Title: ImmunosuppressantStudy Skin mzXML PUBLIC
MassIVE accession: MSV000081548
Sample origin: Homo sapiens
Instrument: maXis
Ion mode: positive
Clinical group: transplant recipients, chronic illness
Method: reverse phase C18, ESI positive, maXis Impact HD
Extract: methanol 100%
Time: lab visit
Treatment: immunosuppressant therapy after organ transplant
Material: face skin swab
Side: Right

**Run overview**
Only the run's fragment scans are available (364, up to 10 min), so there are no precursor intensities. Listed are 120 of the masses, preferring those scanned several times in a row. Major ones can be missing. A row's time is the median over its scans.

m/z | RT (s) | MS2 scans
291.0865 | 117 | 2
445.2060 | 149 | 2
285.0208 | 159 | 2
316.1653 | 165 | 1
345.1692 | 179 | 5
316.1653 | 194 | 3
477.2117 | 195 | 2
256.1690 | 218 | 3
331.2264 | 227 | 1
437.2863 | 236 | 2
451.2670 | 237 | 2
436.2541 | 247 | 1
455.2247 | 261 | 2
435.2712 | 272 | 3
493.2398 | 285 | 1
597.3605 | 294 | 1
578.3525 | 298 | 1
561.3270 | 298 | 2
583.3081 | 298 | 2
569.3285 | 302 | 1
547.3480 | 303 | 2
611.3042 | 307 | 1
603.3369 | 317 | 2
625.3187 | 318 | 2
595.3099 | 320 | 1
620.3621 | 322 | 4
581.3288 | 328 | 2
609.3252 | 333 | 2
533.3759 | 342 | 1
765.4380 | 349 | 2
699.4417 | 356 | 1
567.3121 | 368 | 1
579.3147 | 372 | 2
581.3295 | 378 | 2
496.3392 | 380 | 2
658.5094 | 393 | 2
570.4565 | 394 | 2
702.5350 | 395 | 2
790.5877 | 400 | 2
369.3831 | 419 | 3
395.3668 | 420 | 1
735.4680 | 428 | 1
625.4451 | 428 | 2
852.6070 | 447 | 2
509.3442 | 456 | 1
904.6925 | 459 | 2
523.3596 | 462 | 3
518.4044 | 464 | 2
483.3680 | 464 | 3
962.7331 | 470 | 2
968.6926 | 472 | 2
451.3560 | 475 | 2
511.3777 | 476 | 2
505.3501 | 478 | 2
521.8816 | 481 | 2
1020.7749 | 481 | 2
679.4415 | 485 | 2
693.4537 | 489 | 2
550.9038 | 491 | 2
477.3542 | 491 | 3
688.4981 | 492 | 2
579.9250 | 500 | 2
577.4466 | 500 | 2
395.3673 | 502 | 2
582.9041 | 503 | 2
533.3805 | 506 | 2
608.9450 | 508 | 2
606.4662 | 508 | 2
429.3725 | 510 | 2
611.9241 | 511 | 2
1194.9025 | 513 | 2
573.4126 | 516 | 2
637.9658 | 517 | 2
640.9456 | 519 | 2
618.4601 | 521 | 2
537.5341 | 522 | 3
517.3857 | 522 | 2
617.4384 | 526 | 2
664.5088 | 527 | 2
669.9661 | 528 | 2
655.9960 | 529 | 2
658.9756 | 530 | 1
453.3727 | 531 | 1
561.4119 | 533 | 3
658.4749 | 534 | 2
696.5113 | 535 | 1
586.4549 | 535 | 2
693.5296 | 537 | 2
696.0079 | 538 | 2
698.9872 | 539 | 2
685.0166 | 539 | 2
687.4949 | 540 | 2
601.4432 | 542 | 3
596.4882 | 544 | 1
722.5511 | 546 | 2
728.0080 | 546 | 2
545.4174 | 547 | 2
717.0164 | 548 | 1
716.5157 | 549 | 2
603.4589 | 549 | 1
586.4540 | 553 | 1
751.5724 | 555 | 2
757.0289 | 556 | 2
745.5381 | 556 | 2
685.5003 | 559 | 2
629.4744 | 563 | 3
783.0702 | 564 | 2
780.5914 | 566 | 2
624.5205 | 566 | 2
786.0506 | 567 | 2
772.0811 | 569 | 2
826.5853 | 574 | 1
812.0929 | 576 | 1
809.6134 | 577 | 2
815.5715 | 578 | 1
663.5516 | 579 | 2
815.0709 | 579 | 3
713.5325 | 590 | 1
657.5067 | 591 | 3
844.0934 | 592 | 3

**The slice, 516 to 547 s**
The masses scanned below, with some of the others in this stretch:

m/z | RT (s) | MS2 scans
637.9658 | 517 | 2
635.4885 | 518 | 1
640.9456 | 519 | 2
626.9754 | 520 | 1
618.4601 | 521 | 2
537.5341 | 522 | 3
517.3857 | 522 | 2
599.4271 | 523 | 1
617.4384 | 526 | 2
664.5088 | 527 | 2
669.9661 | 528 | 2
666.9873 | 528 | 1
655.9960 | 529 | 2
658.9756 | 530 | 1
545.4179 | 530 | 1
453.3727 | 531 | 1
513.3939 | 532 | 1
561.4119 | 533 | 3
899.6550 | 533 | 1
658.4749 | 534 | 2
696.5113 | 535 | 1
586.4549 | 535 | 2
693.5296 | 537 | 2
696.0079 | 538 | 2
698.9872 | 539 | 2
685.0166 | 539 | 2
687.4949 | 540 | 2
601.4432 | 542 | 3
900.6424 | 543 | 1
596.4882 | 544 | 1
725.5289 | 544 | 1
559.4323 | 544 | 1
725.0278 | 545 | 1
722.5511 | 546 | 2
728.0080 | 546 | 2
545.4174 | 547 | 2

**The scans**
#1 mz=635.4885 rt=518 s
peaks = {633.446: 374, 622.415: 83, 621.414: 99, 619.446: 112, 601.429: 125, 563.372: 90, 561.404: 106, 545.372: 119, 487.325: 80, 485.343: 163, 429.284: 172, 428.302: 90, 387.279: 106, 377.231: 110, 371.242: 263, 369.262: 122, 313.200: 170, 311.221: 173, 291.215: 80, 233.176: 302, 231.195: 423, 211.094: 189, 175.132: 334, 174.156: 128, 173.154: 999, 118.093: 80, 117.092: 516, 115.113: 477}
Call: Tentative composition C38H67O7+. This scan alone may not settle the call. (p = 0.83).
Peak assignments:
115.113: C7H15O+
117.092: C6H13O2+
173.154: C10H21O2+
175.132: C9H19O3+
231.195: C13H27O3+
233.176: C12H25O4+
291.215: C15H31O5+
311.221: C18H31O4+
313.200: C17H29O5+
369.262: C21H37O5+
371.242: C20H35O6+
377.231: C22H33O5+
429.284: C23H41O7+

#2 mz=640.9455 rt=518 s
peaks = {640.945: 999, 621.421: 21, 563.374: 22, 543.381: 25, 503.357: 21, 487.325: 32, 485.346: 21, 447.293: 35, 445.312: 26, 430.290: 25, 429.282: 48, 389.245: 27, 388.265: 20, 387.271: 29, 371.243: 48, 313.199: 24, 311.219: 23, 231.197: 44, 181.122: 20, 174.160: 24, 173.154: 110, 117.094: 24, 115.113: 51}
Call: Fragments with one fitting formula: 173.154 C10H21O2+, 115.113 C7H15O+. No formula scored well. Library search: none.

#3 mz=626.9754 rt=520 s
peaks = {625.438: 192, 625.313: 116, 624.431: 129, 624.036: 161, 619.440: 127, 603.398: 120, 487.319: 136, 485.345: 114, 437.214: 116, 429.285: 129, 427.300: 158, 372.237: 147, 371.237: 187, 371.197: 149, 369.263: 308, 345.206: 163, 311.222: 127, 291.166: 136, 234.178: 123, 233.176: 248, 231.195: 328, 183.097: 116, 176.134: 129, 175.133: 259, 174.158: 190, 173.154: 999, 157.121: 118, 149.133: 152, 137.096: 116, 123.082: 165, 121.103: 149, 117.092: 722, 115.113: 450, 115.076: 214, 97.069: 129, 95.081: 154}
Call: Fragments with one fitting formula: 173.154 C10H21O2+, 149.133 C11H17+, 117.092 C6H13O2+, 115.113 C7H15O+, 115.076 C6H11O2+. No formula scored well. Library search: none.

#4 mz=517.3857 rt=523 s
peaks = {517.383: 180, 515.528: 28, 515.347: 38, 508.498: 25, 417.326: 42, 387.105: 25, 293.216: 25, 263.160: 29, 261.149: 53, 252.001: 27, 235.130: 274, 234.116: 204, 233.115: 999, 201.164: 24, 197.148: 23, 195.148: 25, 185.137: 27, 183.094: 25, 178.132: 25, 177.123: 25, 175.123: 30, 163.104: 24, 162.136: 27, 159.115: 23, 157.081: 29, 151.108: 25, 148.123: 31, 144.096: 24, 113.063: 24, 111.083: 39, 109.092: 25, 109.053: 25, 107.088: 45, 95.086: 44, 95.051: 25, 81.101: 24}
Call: Likely formula C30H54O5 ([M+Na]+, ion C30H54NaO5+). This scan alone may not settle the call. (p = 0.82).
Peak assignments:
95.086: C7H11+
233.115: C12H18NaO3+
235.130: C12H20NaO3+
261.149: C16H21O3+
517.383: C30H54NaO5+ precursor

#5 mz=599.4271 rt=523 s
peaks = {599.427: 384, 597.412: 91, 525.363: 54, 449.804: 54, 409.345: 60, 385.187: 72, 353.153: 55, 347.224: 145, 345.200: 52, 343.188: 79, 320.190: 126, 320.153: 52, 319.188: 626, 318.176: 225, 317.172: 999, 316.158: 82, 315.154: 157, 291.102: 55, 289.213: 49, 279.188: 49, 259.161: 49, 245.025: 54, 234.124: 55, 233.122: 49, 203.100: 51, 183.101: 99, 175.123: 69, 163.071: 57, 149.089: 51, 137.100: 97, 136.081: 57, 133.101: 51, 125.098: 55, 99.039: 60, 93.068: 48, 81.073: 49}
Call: Tentative composition C35H60NaO6+. (p = 0.53).
Peak assignments:
133.101: C10H13+
183.101: C10H15O3+
289.213: C17H30NaO2+
317.172: C17H26NaO4+
319.188: C17H28NaO4+
343.188: C19H28NaO4+
599.427: C35H60NaO6+ precursor

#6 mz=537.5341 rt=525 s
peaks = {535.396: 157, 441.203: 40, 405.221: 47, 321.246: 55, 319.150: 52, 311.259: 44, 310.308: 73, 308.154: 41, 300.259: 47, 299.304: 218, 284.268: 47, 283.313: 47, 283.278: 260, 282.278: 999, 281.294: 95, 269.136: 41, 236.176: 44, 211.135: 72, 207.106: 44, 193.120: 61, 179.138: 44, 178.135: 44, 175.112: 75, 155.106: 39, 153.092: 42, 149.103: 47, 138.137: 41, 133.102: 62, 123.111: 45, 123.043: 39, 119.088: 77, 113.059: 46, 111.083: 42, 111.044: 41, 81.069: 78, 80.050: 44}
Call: Likely formula C34H68N2O2 ([M+H]+, ion C34H69N2O2+). (p = 0.74). Likely class: Fatty Acyls.
Chance of each structure for C34H68N2O2 [M+H]+:
N-[2-(hexadecanoylamino)ethyl]hexadecanamide, CCCCCCCCCCCCCCCC(=O)NCCNC(=O)CCCCCCCCCCCCCCC: 0.39
2-hexyl-N-[2-(2-hexyldecanoylamino)ethyl]decanamide, CCCCCCCCC(CCCCCC)C(=O)NCCNC(=O)C(CCCCCC)CCCCCCCC: 0.03
other: 0.58
Peak assignments:
80.050: C5H6N+
81.069: C6H9+
111.044: C6H7O2+
113.059: C6H9O2+
133.102: C10H13+
153.092: C9H13O2+
175.112: C12H15O+
281.294: C18H37N2+
282.278: C18H36NO+
299.304: C18H39N2O+

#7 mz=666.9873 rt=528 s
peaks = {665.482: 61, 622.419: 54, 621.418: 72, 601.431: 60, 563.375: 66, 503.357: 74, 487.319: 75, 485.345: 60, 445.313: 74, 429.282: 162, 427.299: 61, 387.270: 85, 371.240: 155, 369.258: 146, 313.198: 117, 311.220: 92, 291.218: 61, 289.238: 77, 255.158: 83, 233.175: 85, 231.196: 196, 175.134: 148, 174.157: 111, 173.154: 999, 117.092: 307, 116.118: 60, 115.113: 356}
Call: Fragments with one fitting formula: 173.154 C10H21O2+, 117.092 C6H13O2+, 115.113 C7H15O+. No formula scored well. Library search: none.

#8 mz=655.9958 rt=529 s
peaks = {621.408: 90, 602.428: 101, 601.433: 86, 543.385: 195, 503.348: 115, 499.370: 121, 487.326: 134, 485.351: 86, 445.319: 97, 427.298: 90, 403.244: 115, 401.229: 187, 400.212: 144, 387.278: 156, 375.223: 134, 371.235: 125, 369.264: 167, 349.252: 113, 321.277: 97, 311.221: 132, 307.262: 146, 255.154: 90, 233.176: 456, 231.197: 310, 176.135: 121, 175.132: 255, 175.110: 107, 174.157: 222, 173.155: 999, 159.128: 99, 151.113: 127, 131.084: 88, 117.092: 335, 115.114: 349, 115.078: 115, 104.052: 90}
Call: Fragments with one fitting formula: 173.155 C10H21O2+, 151.113 C10H15O+, 117.092 C6H13O2+. No formula scored well. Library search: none.

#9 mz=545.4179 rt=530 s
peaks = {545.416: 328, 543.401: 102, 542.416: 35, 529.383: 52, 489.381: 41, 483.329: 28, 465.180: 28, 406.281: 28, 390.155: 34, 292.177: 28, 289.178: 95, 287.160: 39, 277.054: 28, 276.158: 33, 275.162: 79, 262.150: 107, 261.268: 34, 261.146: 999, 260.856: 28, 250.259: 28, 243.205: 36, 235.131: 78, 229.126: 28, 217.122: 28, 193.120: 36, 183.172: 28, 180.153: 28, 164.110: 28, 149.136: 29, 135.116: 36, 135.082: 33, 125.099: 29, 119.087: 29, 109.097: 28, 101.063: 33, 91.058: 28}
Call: Tentative composition C32H58NaO5+. This scan alone may not settle the call. (p = 0.78).
Peak assignments:
235.131: C12H20NaO3+
261.146: C14H22NaO3+
275.162: C15H24NaO3+
529.383: C31H54NaO5+
545.416: C32H58NaO5+ precursor

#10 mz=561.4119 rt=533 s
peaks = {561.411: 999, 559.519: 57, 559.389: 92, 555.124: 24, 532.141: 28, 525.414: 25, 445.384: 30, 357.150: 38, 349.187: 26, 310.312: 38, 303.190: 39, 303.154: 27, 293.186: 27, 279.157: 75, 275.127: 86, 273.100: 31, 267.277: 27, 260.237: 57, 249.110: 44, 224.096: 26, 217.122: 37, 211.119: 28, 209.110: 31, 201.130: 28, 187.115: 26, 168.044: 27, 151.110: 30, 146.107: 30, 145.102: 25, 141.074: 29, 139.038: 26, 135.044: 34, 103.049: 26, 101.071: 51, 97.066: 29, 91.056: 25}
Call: Tentative composition C32H58NaO6+. Another ion of the same compound would help confirm this.

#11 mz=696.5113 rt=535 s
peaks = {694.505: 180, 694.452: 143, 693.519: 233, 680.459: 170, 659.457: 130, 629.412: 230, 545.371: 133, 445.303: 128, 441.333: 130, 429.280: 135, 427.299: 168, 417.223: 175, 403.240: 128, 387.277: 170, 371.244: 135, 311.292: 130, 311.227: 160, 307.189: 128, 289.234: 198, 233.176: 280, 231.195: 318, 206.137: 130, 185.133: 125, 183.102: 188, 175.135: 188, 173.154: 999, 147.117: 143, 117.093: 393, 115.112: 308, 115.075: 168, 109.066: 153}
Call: Fragments with one fitting formula: 147.117 C11H15+, 115.112 C7H15O+. No formula scored well. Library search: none.

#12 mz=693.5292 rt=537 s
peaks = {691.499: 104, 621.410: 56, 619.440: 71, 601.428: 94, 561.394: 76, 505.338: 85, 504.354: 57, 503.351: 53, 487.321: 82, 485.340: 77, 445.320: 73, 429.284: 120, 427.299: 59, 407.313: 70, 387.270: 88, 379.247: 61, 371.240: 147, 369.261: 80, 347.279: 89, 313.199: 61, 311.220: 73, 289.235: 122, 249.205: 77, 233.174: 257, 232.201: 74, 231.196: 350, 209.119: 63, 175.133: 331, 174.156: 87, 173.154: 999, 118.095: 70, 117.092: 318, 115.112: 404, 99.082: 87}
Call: Fragments with one fitting formula: 173.154 C10H21O2+, 117.092 C6H13O2+, 115.112 C7H15O+. No formula scored well. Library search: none.

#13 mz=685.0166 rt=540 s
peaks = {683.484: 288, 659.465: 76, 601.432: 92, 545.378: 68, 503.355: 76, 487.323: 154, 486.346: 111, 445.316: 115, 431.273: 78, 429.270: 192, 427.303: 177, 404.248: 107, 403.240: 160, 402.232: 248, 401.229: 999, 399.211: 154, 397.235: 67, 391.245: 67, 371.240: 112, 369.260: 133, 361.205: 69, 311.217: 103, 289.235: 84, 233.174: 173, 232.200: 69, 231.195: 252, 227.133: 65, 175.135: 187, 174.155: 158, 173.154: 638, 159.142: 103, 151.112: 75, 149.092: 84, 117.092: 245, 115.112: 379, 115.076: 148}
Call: Fragments with one fitting formula: 151.112 C10H15O+, 149.092 C5H13N2O3+, 117.092 C6H13O2+, 115.076 C6H11O2+. No formula scored well. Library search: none.

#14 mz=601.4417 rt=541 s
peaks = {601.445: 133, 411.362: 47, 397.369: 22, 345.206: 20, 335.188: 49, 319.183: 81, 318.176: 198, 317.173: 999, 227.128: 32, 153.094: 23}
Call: Tentative composition C37H61O6+. This scan alone may not settle the call.

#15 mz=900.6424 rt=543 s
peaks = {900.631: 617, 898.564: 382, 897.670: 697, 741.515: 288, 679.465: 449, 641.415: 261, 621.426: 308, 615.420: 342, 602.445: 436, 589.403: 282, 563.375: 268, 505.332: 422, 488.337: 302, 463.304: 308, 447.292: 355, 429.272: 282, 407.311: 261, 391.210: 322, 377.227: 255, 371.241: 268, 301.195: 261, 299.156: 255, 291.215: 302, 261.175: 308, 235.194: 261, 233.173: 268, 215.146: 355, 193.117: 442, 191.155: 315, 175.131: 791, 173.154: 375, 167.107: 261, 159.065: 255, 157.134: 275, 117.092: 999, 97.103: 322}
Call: Fragments with one fitting formula: 173.154 C10H21O2+, 157.134 C8H17N2O+, 117.092 C6H13O2+. No formula scored well. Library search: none.

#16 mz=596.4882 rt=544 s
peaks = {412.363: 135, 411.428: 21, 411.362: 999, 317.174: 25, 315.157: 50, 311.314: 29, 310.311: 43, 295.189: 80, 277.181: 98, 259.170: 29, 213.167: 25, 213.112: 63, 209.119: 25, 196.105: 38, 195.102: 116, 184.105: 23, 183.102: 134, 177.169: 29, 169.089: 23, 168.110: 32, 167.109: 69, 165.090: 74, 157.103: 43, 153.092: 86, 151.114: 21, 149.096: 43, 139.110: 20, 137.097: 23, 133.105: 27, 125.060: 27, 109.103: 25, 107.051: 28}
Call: Ion formula C35H66NO6+; adduct and structure open. This scan alone may not settle the call. Some main peaks are unassigned, so the spectrum may be mixed.

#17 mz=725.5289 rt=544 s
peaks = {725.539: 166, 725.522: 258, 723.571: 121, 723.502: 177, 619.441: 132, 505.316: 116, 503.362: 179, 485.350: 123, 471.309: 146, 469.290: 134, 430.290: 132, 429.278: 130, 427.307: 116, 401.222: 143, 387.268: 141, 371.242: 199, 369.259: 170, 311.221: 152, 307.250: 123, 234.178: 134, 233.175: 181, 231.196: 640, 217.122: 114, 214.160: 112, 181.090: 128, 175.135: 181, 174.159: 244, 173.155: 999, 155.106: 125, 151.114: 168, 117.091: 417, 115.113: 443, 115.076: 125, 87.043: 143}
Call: Fragments with one fitting formula: 173.155 C10H21O2+, 115.076 C6H11O2+. No formula scored well. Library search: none.

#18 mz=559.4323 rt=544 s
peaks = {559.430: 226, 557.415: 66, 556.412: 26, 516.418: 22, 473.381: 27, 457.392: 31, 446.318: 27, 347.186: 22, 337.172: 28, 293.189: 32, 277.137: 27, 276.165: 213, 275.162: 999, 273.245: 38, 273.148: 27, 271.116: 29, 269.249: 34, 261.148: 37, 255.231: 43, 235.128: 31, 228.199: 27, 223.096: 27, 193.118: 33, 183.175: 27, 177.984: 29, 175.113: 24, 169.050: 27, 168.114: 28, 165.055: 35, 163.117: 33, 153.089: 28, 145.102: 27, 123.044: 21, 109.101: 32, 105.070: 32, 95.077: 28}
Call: Tentative composition C33H60NaO5+. This scan alone may not settle the call. (p = 0.76).
Peak assignments:
255.231: C16H31O2+
275.162: C15H24NaO3+
559.430: C33H60NaO5+ precursor

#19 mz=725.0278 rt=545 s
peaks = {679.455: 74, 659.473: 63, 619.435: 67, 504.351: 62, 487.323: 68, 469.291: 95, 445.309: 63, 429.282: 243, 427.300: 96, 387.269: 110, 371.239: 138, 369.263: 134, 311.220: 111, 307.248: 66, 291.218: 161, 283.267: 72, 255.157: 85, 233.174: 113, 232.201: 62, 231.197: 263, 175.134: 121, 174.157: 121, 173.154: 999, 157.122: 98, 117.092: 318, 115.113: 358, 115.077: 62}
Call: Fragments with one fitting formula: 173.154 C10H21O2+, 115.113 C7H15O+. No formula scored well. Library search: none.

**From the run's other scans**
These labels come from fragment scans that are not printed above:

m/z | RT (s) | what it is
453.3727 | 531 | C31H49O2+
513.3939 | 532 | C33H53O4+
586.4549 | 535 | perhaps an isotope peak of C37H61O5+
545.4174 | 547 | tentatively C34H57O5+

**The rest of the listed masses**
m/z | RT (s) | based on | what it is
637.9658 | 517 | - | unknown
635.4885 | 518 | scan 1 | tentatively C38H67O7+
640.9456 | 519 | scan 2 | unknown
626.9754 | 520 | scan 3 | unknown
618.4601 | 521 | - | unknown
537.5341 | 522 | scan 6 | probably C34H68N2O2 [M+H]+
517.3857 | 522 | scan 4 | probably C30H54O5 [M+Na]+
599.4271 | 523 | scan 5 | tentatively C35H60NaO6+
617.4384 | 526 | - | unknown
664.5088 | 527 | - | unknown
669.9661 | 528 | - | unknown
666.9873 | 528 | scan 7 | unknown
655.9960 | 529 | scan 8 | unknown
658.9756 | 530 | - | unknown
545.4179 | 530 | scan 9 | tentatively C32H58NaO5+
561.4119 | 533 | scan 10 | tentatively C32H58NaO6+
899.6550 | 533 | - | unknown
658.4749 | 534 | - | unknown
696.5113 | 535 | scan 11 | unknown
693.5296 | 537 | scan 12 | unknown
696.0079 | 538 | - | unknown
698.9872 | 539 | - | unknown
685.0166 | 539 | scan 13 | unknown
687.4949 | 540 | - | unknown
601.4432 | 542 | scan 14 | tentatively C37H61O6+
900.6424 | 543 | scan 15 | unknown
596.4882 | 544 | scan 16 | probably C35H66NO6+ (the spectrum may be mixed)
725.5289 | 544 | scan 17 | unknown
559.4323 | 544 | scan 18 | tentatively C33H60NaO5+
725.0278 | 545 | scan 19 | unknown
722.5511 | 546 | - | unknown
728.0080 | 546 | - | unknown